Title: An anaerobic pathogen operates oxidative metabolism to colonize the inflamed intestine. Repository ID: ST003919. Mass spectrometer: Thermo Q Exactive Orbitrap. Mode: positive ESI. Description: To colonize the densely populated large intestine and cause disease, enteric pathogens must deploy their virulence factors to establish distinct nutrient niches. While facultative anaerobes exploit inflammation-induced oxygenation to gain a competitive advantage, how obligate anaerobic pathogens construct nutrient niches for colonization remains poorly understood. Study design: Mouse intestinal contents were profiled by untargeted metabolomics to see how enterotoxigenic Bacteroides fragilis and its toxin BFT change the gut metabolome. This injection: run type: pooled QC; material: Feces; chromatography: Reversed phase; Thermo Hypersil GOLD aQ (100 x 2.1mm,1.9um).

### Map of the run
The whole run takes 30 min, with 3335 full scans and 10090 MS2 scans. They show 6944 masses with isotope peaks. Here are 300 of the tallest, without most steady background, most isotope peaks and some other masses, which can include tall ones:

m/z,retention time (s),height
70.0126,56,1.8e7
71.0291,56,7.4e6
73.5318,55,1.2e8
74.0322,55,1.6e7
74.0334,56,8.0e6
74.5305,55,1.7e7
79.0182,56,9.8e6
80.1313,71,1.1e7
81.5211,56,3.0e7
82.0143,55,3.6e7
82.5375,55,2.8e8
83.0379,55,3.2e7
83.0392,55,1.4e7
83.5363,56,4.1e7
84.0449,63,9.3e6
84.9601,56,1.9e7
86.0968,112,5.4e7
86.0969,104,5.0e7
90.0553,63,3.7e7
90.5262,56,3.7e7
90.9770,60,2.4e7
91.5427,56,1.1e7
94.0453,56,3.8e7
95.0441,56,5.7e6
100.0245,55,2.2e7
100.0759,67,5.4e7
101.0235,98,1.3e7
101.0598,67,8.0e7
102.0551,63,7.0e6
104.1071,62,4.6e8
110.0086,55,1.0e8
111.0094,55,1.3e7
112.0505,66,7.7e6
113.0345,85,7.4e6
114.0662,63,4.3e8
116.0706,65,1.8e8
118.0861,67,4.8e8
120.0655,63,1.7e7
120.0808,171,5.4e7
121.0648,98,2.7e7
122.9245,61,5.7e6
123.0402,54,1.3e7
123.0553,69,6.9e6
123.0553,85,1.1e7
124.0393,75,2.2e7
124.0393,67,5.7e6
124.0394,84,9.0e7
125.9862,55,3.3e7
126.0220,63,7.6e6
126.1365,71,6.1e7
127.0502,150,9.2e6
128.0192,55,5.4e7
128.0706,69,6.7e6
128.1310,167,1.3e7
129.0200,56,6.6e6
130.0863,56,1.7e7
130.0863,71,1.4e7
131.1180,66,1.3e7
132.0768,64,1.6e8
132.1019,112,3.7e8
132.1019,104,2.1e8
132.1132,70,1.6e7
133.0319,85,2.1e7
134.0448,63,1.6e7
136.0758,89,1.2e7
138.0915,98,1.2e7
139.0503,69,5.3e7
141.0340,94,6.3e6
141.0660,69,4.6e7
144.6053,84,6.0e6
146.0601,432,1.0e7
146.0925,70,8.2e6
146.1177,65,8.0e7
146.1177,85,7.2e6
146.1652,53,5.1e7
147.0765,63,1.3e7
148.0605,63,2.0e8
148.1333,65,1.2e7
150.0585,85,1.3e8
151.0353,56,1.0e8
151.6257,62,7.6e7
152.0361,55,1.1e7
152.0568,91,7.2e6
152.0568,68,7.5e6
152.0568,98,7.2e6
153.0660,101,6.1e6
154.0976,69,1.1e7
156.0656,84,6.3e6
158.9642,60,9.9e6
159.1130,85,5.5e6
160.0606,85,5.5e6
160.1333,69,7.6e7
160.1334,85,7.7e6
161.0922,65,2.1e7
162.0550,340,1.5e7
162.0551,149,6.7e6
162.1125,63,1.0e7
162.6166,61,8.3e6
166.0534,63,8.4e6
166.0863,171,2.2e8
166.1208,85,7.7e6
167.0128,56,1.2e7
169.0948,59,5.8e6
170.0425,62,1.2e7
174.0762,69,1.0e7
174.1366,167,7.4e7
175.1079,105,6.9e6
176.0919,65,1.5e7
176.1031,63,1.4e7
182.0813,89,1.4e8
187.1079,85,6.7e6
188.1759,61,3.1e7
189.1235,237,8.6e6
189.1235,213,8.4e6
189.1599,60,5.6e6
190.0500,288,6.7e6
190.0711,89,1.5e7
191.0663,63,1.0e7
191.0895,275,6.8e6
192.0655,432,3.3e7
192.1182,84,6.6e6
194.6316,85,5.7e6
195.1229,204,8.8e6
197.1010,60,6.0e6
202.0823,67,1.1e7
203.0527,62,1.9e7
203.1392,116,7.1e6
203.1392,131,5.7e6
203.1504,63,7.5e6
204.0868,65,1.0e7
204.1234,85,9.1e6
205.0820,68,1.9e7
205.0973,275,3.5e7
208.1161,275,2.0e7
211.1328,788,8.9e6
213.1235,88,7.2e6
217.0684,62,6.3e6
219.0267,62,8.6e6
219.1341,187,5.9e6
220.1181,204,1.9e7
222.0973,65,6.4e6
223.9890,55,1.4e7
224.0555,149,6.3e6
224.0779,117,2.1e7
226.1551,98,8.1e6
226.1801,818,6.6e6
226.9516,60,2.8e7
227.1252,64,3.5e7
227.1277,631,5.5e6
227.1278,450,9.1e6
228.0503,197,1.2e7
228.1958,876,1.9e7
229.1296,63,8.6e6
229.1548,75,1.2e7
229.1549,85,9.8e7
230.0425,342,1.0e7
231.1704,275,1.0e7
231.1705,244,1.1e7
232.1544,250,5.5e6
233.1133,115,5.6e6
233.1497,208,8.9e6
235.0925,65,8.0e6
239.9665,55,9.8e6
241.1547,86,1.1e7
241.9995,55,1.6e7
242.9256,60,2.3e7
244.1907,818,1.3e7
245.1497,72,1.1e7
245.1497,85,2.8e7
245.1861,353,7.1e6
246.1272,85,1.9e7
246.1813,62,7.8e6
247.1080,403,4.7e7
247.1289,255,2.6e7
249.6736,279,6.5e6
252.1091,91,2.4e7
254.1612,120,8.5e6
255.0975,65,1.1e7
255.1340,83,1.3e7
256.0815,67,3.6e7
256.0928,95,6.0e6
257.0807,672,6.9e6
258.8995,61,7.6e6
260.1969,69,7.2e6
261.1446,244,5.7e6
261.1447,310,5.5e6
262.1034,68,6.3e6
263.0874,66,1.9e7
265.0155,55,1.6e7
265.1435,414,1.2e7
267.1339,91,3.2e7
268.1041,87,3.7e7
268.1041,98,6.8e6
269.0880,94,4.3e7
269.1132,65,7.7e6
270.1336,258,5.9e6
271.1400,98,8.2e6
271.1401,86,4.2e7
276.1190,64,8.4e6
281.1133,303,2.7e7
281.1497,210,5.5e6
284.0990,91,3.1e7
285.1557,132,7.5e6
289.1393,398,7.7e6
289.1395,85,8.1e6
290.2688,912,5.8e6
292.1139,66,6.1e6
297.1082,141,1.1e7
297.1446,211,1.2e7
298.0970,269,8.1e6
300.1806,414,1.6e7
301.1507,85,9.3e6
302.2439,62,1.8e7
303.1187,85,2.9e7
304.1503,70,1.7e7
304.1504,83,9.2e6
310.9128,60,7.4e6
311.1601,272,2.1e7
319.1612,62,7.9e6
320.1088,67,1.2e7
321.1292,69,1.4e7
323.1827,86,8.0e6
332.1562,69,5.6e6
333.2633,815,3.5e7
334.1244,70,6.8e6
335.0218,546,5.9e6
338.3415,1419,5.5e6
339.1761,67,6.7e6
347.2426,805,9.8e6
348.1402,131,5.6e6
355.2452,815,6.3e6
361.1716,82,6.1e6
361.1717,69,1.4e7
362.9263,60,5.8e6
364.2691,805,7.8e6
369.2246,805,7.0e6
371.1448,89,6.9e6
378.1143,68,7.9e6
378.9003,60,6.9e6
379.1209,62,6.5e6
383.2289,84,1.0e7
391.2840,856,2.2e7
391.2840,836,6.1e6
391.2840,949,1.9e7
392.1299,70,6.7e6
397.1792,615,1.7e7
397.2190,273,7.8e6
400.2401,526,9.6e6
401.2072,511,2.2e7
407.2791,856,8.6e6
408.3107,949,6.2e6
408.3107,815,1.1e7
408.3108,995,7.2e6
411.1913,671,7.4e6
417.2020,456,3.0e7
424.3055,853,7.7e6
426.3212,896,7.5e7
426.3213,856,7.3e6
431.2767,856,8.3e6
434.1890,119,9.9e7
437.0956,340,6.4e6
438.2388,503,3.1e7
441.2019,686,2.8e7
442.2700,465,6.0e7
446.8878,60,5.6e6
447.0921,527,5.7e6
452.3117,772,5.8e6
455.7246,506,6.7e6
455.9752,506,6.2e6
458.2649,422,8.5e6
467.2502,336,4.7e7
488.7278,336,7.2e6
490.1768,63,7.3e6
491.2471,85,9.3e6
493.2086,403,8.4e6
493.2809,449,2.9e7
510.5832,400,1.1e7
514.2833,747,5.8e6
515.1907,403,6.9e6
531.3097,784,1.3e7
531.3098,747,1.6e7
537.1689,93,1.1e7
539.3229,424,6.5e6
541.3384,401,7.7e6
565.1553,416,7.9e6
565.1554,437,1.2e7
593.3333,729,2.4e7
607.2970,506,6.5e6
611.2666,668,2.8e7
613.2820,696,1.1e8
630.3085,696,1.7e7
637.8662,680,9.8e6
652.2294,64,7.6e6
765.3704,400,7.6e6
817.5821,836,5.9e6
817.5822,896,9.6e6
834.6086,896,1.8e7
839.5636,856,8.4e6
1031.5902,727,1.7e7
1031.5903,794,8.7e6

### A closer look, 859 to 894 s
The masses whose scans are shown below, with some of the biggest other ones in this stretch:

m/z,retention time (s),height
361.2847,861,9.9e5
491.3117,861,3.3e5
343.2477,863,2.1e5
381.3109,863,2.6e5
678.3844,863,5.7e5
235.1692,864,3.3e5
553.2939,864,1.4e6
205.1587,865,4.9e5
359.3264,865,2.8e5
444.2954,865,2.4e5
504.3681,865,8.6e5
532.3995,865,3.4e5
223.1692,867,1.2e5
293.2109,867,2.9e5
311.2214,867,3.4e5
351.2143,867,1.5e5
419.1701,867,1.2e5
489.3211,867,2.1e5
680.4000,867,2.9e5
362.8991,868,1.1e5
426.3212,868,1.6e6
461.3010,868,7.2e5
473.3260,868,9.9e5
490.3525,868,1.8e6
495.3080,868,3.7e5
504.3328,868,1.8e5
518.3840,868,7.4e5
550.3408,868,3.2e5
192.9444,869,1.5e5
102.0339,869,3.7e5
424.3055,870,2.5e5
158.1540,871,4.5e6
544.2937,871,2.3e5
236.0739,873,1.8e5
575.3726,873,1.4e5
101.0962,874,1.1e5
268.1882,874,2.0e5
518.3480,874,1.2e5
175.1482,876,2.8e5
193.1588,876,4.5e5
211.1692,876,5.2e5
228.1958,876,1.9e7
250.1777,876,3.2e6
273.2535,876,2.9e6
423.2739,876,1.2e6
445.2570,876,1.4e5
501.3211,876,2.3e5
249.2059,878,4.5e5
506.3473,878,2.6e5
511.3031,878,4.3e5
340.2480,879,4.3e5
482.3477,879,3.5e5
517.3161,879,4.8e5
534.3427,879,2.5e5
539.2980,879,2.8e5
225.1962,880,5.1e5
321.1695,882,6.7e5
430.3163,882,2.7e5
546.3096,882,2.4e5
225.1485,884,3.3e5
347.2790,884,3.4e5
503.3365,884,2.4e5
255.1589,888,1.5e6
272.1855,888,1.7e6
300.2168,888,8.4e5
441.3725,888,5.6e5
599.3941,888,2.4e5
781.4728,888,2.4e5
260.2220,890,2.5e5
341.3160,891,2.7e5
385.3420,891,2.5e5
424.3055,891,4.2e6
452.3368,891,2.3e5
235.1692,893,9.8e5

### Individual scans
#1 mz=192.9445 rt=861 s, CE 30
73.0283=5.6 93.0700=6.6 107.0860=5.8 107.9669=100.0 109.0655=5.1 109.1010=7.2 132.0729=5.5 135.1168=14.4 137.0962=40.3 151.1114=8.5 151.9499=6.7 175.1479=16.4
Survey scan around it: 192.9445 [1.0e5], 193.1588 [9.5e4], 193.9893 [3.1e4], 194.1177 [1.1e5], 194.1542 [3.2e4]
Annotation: No formula scored well. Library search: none. The spectrum may be mixed.

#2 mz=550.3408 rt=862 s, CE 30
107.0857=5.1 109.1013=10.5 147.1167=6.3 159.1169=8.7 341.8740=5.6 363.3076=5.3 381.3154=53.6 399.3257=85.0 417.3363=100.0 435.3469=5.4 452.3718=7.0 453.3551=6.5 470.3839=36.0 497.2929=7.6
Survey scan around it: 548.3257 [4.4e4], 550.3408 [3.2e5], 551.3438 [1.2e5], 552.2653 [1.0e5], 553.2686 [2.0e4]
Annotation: Composition C27H52NO8S+; not identified further.

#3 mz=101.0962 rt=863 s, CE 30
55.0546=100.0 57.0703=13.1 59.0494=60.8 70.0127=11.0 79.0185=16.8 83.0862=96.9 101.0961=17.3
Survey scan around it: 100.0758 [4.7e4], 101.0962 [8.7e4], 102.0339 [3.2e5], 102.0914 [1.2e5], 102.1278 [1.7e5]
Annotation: Likely formula C6H12O ([M+H]+, ion C6H13O+).
Fragment ions: 55.0546 C4H7+ loss of C2H6O; 57.0703 C4H9+ loss of C2H4O; 59.0494 C3H7O+ loss of C3H6; 83.0862 C6H11+ loss of H2O; 101.0961 C6H13O+ precursor
Candidates for C6H12O [M+H]+, with the chance of each: Ethyl isopropyl ketone, CCC(=O)C(C)C 0.12; Methyl isobutyl ketone, CC(=O)CC(C)C 0.03; other 0.85

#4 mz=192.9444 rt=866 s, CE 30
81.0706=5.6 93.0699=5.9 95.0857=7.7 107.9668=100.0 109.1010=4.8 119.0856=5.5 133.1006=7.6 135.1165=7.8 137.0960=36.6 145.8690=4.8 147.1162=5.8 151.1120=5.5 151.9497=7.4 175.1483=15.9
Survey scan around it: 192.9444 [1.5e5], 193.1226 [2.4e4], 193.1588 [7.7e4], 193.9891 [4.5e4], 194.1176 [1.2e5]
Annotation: No formula scored well. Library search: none.

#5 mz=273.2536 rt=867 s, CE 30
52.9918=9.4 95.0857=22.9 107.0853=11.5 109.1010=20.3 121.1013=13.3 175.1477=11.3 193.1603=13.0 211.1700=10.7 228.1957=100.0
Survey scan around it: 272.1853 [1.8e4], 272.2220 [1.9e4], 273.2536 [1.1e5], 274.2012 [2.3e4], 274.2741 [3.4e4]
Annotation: Best ion formula, uncertain: C15H33N2O2+. A better scan would help confirm this.
Fragment ions: 95.0857 C7H11+; 107.0853 C8H11+; 109.1010 C8H13+; 121.1013 C9H13+; 228.1957 C13H26NO2+ loss of C2H7N

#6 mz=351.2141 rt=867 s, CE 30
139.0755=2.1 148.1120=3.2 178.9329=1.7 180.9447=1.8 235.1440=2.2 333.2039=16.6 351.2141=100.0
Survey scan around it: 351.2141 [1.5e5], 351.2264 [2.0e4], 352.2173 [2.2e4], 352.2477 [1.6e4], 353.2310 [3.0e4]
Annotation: Likely formula C18H32O5 ([M+Na]+, ion C18H32NaO5+). This ion alone may not settle the call.
Fragment ions: 139.0755 C8H11O2+; 333.2039 C18H30NaO4+ loss of H2O; 351.2141 C18H32NaO5+ precursor

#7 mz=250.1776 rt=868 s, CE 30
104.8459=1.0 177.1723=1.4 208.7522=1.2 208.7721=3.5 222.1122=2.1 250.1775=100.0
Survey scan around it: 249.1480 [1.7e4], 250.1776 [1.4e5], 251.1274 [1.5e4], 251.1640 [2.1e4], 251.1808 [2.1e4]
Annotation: Composition C13H25NNaO2+; not identified further. This ion alone may not settle the call.

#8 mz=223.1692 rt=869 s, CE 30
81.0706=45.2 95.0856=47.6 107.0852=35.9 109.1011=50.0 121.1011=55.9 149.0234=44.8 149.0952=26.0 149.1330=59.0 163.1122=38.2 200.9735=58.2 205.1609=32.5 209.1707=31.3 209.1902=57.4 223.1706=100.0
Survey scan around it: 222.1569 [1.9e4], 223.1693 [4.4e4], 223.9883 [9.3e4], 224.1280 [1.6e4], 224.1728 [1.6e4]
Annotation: Likely formula C14H22O2 ([M+H]+, ion C14H23O2+).
Fragment ions: 81.0706 C6H9+; 95.0856 C7H11+; 107.0852 C8H11+; 109.1011 C8H13+; 121.1011 C9H13+; 149.1330 C11H17+ loss of C3H6O2; 163.1122 C11H15O+ loss of C3H8O; 223.1706 C14H23O2+ precursor
Candidates for C14H22O2 [M+H]+, with the chance of each: Rishitin, C=C(C)C1CCC2=C(C1)C(C)C(O)C(O)C2 0.36; Kobusone, CC1(C)CC2C(=O)CCC3OC3(C)CCC21 0.10; 3-ethenyl-7,9,11-trimethyl-2,4-dioxaspiro[5.5]undec-9-ene, C=CC1OCC2(CO1)C(C)C=C(C)CC2C 0.06; other 0.48

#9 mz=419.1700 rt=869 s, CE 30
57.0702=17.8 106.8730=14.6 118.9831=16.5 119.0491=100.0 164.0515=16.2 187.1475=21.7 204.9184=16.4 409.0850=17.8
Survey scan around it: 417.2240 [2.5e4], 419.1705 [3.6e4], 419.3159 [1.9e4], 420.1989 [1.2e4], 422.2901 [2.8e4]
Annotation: Best ion formula, uncertain: C22H27O8+.
Fragment ions: 57.0702 C4H9+; 119.0491 C8H7O+; 187.1475 C14H19+
Candidates for C22H26O8 [M+H]+, with the chance of each: Cc1cccc(C(=O)Oc2ccc(CCOC3OC(CO)C(O)C(O)C3O)cc2)c1 0.12; Cc1ccc(C(=O)Oc2ccc(CCOC3OC(CO)C(O)C(O)C3O)cc2)cc1 0.03; other 0.85

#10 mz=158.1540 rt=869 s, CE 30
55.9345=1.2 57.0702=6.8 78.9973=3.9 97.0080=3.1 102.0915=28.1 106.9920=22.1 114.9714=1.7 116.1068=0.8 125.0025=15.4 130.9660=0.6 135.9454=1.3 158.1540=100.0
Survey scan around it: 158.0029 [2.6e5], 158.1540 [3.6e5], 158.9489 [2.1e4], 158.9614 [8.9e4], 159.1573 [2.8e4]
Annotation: Likely formula C9H19NO ([M+H]+, ion C9H20NO+).

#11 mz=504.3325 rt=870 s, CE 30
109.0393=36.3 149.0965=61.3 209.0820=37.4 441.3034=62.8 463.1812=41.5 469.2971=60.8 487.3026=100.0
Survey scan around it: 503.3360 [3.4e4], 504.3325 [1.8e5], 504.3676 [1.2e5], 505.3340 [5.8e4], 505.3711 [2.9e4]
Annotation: Best ion formula, uncertain: C29H46NO6+.

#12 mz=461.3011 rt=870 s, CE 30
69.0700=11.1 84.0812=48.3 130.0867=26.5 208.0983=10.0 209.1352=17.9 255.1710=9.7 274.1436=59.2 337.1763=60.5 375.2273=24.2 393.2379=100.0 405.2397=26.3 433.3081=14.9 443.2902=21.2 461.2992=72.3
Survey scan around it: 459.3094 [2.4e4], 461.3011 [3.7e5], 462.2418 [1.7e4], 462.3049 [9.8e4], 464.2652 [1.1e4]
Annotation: Likely formula C26H40N2O5 ([M+H]+, ion C26H41N2O5+).
Fragment ions: 69.0700 C5H9+; 84.0812 C5H10N+; 130.0867 C6H12NO2+; 255.1710 C13H23N2O3+; 274.1436 C16H20NO3+; 337.1763 C17H25N2O5+; 375.2273 C21H31N2O4+ loss of C5H10O; 393.2379 C21H33N2O5+ loss of C5H8; 405.2397 C22H33N2O5+ loss of C4H8; 443.2902 C26H39N2O4+ loss of H2O; 461.2992 C26H41N2O5+ precursor

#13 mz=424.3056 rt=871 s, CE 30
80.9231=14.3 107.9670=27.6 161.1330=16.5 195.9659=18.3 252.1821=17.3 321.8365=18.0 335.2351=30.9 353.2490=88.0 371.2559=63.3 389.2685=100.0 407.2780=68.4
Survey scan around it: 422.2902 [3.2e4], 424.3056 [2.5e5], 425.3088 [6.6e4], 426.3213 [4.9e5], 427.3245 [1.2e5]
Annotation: Best ion formula, uncertain: C24H42NO5+. A better scan would help confirm this.

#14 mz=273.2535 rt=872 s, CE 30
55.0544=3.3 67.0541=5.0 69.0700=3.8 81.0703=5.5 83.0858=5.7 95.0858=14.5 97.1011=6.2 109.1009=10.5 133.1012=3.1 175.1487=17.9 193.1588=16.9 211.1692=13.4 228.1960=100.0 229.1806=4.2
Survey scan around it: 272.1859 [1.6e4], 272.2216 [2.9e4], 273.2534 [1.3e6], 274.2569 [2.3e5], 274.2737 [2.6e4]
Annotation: Best ion formula, uncertain: C15H33N2O2+. A better scan would help confirm this.
Fragment ions: 67.0541 C5H7+; 81.0703 C6H9+; 83.0858 C6H11+; 95.0858 C7H11+; 97.1011 C7H13+; 109.1009 C8H13+; 228.1960 C13H26NO2+ loss of C2H7N

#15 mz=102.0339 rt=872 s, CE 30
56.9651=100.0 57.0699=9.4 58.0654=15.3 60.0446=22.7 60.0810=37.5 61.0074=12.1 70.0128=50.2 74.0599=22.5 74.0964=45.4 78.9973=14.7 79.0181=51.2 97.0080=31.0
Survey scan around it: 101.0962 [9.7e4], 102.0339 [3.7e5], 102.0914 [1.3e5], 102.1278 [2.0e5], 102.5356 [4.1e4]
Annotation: No formula scored well. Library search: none. The spectrum may be mixed.

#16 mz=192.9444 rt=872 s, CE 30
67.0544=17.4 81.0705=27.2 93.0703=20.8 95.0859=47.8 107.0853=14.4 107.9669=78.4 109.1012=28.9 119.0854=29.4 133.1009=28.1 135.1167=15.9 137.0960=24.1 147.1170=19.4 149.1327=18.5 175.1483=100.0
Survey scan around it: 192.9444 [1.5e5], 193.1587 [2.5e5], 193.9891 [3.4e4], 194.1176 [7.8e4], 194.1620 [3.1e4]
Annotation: No formula scored well. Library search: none. The spectrum may be mixed.

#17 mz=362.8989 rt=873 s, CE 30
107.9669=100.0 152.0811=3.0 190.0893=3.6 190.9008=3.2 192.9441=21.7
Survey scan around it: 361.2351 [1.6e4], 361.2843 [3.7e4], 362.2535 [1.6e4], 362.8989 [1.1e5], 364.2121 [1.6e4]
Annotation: Likely inorganic or metal-containing ion.

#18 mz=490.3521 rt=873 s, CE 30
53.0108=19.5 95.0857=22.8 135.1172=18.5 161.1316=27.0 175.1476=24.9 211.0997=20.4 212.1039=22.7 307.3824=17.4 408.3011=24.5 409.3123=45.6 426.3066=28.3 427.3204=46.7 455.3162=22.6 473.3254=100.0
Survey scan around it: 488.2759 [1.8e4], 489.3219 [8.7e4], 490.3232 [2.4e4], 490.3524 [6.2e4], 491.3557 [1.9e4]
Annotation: Best ion formula, uncertain: C29H48NO5+.
Fragment ions: 95.0857 C7H11+; 135.1172 C10H15+; 161.1316 C12H17+; 175.1476 C13H19+; 211.0997 C14H13NO+•; 212.1039 C11H16O4+•; 408.3011 C28H40O2+•; 427.3204 C28H43O3+ loss of CH5NO2; 455.3162 C29H43O4+ loss of H2O + NH3; 473.3254 C29H45O5+ loss of NH3

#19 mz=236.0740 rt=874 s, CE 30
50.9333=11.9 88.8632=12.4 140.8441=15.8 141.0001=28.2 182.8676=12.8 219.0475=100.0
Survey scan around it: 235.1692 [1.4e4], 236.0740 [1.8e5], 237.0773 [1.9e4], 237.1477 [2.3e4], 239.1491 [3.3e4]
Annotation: Best ion formula, uncertain: C12H14NO2S+.
Fragment ions: 141.0001 C6H5O2S+ loss of C6H9N; 219.0475 C12H11O2S+ loss of NH3

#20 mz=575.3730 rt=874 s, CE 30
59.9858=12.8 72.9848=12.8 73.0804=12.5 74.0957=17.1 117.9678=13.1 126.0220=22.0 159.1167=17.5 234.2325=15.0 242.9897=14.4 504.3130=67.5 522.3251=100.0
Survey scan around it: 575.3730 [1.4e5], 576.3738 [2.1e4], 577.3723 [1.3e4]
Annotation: Likely formula C29H51NO7S ([M+NH4]+, ion C29H55N2O7S+).
Fragment ions: 74.0957 C4H12N+; 126.0220 C2H8NO3S+; 159.1167 C12H15+; 504.3130 C29H46NO4S+; 522.3251 C29H48NO5S+ loss of 2 H2O + NH3
Candidates for C29H51NO7S [M+NH4]+, with the chance of each: CC(CCCC(C)C1CCC2C3C(O)CC4CC(O)CCC4(C)C3CC(O)C12C)C(=O)NCCS(=O)(=O)O 0.46; other 0.54

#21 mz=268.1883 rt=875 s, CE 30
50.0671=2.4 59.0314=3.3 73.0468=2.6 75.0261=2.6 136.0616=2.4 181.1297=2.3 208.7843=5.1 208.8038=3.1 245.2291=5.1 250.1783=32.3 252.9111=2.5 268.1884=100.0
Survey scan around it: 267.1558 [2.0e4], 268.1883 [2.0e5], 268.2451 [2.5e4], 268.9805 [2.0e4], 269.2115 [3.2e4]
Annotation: Neutral losses: H2O to 250.1783. Fragments with one fitting formula: 136.0616 C5H6N5+. No formula scored well. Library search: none.

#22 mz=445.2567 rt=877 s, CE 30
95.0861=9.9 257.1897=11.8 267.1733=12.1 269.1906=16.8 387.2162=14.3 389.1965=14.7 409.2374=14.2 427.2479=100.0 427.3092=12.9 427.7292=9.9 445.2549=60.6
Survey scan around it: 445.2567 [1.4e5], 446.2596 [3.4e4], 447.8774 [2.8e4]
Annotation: Composition C24H38NaO6+; not identified further. This ion alone may not settle the call.

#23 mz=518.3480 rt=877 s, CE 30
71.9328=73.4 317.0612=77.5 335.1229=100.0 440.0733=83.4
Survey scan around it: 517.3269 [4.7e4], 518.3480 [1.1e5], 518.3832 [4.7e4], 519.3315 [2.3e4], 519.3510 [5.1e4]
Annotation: Composition C30H48NO6+; not identified further. This ion alone may not settle the call. Much of the strong signal is not assigned to this ion.

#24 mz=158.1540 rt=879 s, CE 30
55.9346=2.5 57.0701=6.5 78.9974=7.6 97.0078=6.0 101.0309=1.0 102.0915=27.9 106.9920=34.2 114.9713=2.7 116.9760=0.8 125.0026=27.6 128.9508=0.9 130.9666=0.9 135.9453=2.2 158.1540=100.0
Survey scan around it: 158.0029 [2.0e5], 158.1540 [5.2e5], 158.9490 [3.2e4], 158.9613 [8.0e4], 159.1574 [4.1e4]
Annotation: Best ion formula, uncertain: C9H20NO+.

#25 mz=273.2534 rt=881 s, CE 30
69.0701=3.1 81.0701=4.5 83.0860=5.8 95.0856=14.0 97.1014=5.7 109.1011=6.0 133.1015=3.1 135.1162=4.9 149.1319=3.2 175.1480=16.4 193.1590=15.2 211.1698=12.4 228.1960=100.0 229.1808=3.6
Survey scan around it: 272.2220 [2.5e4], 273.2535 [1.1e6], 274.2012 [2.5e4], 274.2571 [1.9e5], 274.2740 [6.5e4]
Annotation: Neutral losses: C2H7N to 228.1960. Formula candidates: C15H33N2O2+, score 0.58. If right, neutral C15H32N2O2, [M+H]+. If C15H33N2O2+: assigned product ions: 228.1960 C13H26NO2+, 135.1162 C10H15+, 109.1011 C8H13+, 97.1014 C7H13+, 95.0856 C7H11+, 83.0860 C6H11+, 81.0701 C6H9+. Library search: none.

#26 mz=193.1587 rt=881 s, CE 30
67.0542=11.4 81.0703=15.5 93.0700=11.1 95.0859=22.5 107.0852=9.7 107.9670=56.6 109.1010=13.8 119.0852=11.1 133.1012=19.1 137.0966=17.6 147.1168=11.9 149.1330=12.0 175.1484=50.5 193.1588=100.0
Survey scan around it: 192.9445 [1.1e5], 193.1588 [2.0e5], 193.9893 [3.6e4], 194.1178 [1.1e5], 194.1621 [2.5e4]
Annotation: Composition C13H21O+; not identified further.
Fragment ions: 67.0542 C5H7+; 81.0703 C6H9+; 93.0700 C7H9+; 95.0859 C7H11+ loss of C6H10O; 107.0852 C8H11+ loss of C5H10O; 109.1010 C8H13+ loss of C5H8O; 119.0852 C9H11+ loss of C4H10O; 133.1012 C10H13+ loss of C3H8O; 137.0966 C9H13O+ loss of C4H8; 147.1168 C11H15+ loss of C2H6O; 149.1330 C11H17+ loss of C2H4O; 175.1484 C13H19+ loss of H2O; 193.1588 C13H21O+ precursor

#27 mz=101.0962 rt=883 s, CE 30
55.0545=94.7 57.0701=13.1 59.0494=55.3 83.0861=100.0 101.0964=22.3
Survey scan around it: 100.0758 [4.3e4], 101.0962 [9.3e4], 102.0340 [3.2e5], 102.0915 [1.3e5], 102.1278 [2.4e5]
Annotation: Likely formula C6H12O ([M+H]+, ion C6H13O+).
Fragment ions: 55.0545 C4H7+ loss of C2H6O; 57.0701 C4H9+ loss of C2H4O; 59.0494 C3H7O+ loss of C3H6; 83.0861 C6H11+ loss of H2O; 101.0964 C6H13O+ precursor

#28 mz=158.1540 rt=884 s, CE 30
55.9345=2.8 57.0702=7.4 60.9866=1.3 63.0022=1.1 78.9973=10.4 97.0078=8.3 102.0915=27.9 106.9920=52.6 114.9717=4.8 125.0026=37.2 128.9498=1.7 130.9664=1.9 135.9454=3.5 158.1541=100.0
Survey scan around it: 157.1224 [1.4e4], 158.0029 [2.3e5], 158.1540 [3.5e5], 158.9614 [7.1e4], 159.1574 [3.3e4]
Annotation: Best ion formula, uncertain: C9H20NO+.

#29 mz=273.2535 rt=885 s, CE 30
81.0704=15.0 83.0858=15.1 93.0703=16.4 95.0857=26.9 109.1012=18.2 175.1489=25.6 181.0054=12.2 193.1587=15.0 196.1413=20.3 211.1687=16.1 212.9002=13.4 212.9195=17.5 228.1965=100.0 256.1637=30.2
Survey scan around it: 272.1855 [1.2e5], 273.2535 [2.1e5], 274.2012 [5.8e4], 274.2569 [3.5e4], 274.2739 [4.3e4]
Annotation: Neutral losses: C2H7N to 228.1965. Fragments with one fitting formula: 109.1012 C8H13+, 95.0857 C7H11+, 83.0858 C6H11+. No formula scored well. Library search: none.

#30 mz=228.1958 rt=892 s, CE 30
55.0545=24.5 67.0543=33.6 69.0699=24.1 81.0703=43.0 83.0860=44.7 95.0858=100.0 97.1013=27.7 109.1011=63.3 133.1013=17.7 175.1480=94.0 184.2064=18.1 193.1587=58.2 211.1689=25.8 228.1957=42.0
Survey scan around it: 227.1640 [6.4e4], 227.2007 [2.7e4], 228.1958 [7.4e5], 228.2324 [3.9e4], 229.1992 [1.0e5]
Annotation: Composition C13H26NO2+; not identified further.
Fragment ions: 55.0545 C4H7+; 67.0543 C5H7+; 69.0699 C5H9+; 81.0703 C6H9+; 83.0860 C6H11+; 95.0858 C7H11+; 97.1013 C7H13+; 109.1011 C8H13+; 133.1013 C10H13+; 175.1480 C13H19+ loss of 2 H2O + NH3; 184.2064 C12H26N+ loss of CO2; 193.1587 C13H21O+ loss of H2O + NH3; 211.1689 C13H23O2+ loss of NH3; 228.1957 C13H26NO2+ precursor

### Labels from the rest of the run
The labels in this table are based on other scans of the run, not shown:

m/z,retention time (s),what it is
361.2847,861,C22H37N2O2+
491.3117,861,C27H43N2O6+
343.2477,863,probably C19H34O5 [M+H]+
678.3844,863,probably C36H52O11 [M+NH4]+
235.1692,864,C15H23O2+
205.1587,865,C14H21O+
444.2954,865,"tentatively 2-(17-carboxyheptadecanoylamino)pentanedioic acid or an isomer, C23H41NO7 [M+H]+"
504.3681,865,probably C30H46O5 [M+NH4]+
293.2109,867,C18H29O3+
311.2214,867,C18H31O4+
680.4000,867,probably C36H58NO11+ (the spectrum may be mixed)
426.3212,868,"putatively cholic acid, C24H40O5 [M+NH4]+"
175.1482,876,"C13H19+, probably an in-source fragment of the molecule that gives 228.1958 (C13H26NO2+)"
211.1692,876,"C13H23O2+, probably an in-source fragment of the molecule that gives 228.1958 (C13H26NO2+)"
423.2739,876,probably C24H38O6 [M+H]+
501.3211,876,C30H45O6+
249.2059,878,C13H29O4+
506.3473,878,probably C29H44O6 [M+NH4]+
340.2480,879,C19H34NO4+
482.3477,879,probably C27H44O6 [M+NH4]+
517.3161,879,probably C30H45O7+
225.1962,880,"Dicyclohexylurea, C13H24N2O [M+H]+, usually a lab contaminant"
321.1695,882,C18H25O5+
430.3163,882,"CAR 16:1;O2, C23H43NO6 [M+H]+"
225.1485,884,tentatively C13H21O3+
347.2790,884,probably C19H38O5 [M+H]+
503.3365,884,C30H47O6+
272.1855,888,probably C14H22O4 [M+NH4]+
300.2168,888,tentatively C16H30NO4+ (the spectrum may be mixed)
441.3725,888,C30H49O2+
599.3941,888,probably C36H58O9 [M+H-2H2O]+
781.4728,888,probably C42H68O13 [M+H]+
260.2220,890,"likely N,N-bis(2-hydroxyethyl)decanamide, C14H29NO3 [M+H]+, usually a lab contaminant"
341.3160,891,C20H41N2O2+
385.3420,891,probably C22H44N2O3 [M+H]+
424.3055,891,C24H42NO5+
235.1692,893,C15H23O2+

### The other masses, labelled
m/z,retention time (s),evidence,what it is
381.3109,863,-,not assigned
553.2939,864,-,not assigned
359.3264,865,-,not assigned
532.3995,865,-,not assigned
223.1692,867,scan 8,probably C14H22O2 [M+H]+
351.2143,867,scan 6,probably C18H32O5 [M+Na]+
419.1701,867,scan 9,tentatively C22H27O8+
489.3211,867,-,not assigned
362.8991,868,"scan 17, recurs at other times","probably an inorganic or metal-containing ion (perhaps background, or a peak's tail)"
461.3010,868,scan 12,probably C26H40N2O5 [M+H]+
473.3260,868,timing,probably [M+H]+ of the molecule that gives 490.3525 (tentatively C29H44O5)
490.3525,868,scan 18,"tentatively C29H48NO5+, which with 473.3260 and 495.3080 fits [M+NH4]+ of C29H44O5"
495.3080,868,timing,probably [M+Na]+ of the molecule that gives 490.3525 (tentatively C29H44O5)
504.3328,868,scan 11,tentatively C29H46NO6+
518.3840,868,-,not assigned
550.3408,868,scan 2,probably C27H52NO8S+
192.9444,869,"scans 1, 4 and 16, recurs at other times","not assigned (perhaps background, or a peak's tail)"
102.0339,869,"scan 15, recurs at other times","not assigned (perhaps background, or a peak's tail)"
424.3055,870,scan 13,tentatively C24H42NO5+
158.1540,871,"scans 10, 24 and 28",probably C9H19NO [M+H]+
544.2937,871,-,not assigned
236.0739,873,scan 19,tentatively C12H14NO2S+
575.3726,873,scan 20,probably C29H51NO7S [M+NH4]+
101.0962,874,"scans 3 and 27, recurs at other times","probably C6H12O [M+H]+ (perhaps background, or a peak's tail)"
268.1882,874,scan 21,not assigned
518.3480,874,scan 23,probably C30H48NO6+ (the spectrum may be mixed)
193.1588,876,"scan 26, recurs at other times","C13H21O+ (perhaps background, or a peak's tail)"
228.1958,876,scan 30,C13H26NO2+
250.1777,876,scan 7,probably C13H25NNaO2+
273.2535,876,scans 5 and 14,tentatively C15H33N2O2+
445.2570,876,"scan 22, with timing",probably [M+Na]+ of the molecule that gives 423.2739 (C24H38O6)
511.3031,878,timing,probably [M+Na]+ of the molecule that gives 506.3473 (C29H44O6)
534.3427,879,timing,probably [M+NH4]+ of the molecule that gives 517.3161 (C30H44O7)
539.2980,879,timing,probably [M+Na]+ of the molecule that gives 517.3161 (C30H44O7)
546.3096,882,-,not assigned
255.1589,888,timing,probably [M+H]+ of the molecule that gives 272.1855 (C14H22O4)
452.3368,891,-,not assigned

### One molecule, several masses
- At 868 s, 3 masses probably come from one molecule, C29H44O5: 490.3525 [M+NH4]+, 473.3260 [M+H]+ and 495.3080 [M+Na]+.
- At 876 s, 2 masses probably come from one molecule, C24H38O6: 423.2739 [M+H]+ and 445.2570 [M+Na]+.
- At 878 s, 2 masses probably come from one molecule, C29H44O6: 506.3473 [M+NH4]+ and 511.3031 [M+Na]+.
- At 879 s, 3 masses probably come from one molecule, C30H44O7: 517.3161 [M+H]+, 539.2980 [M+Na]+ and 534.3427 [M+NH4]+.
- At 888 s, 2 masses probably come from one molecule, C14H22O4: 272.1855 [M+NH4]+ and 255.1589 [M+H]+.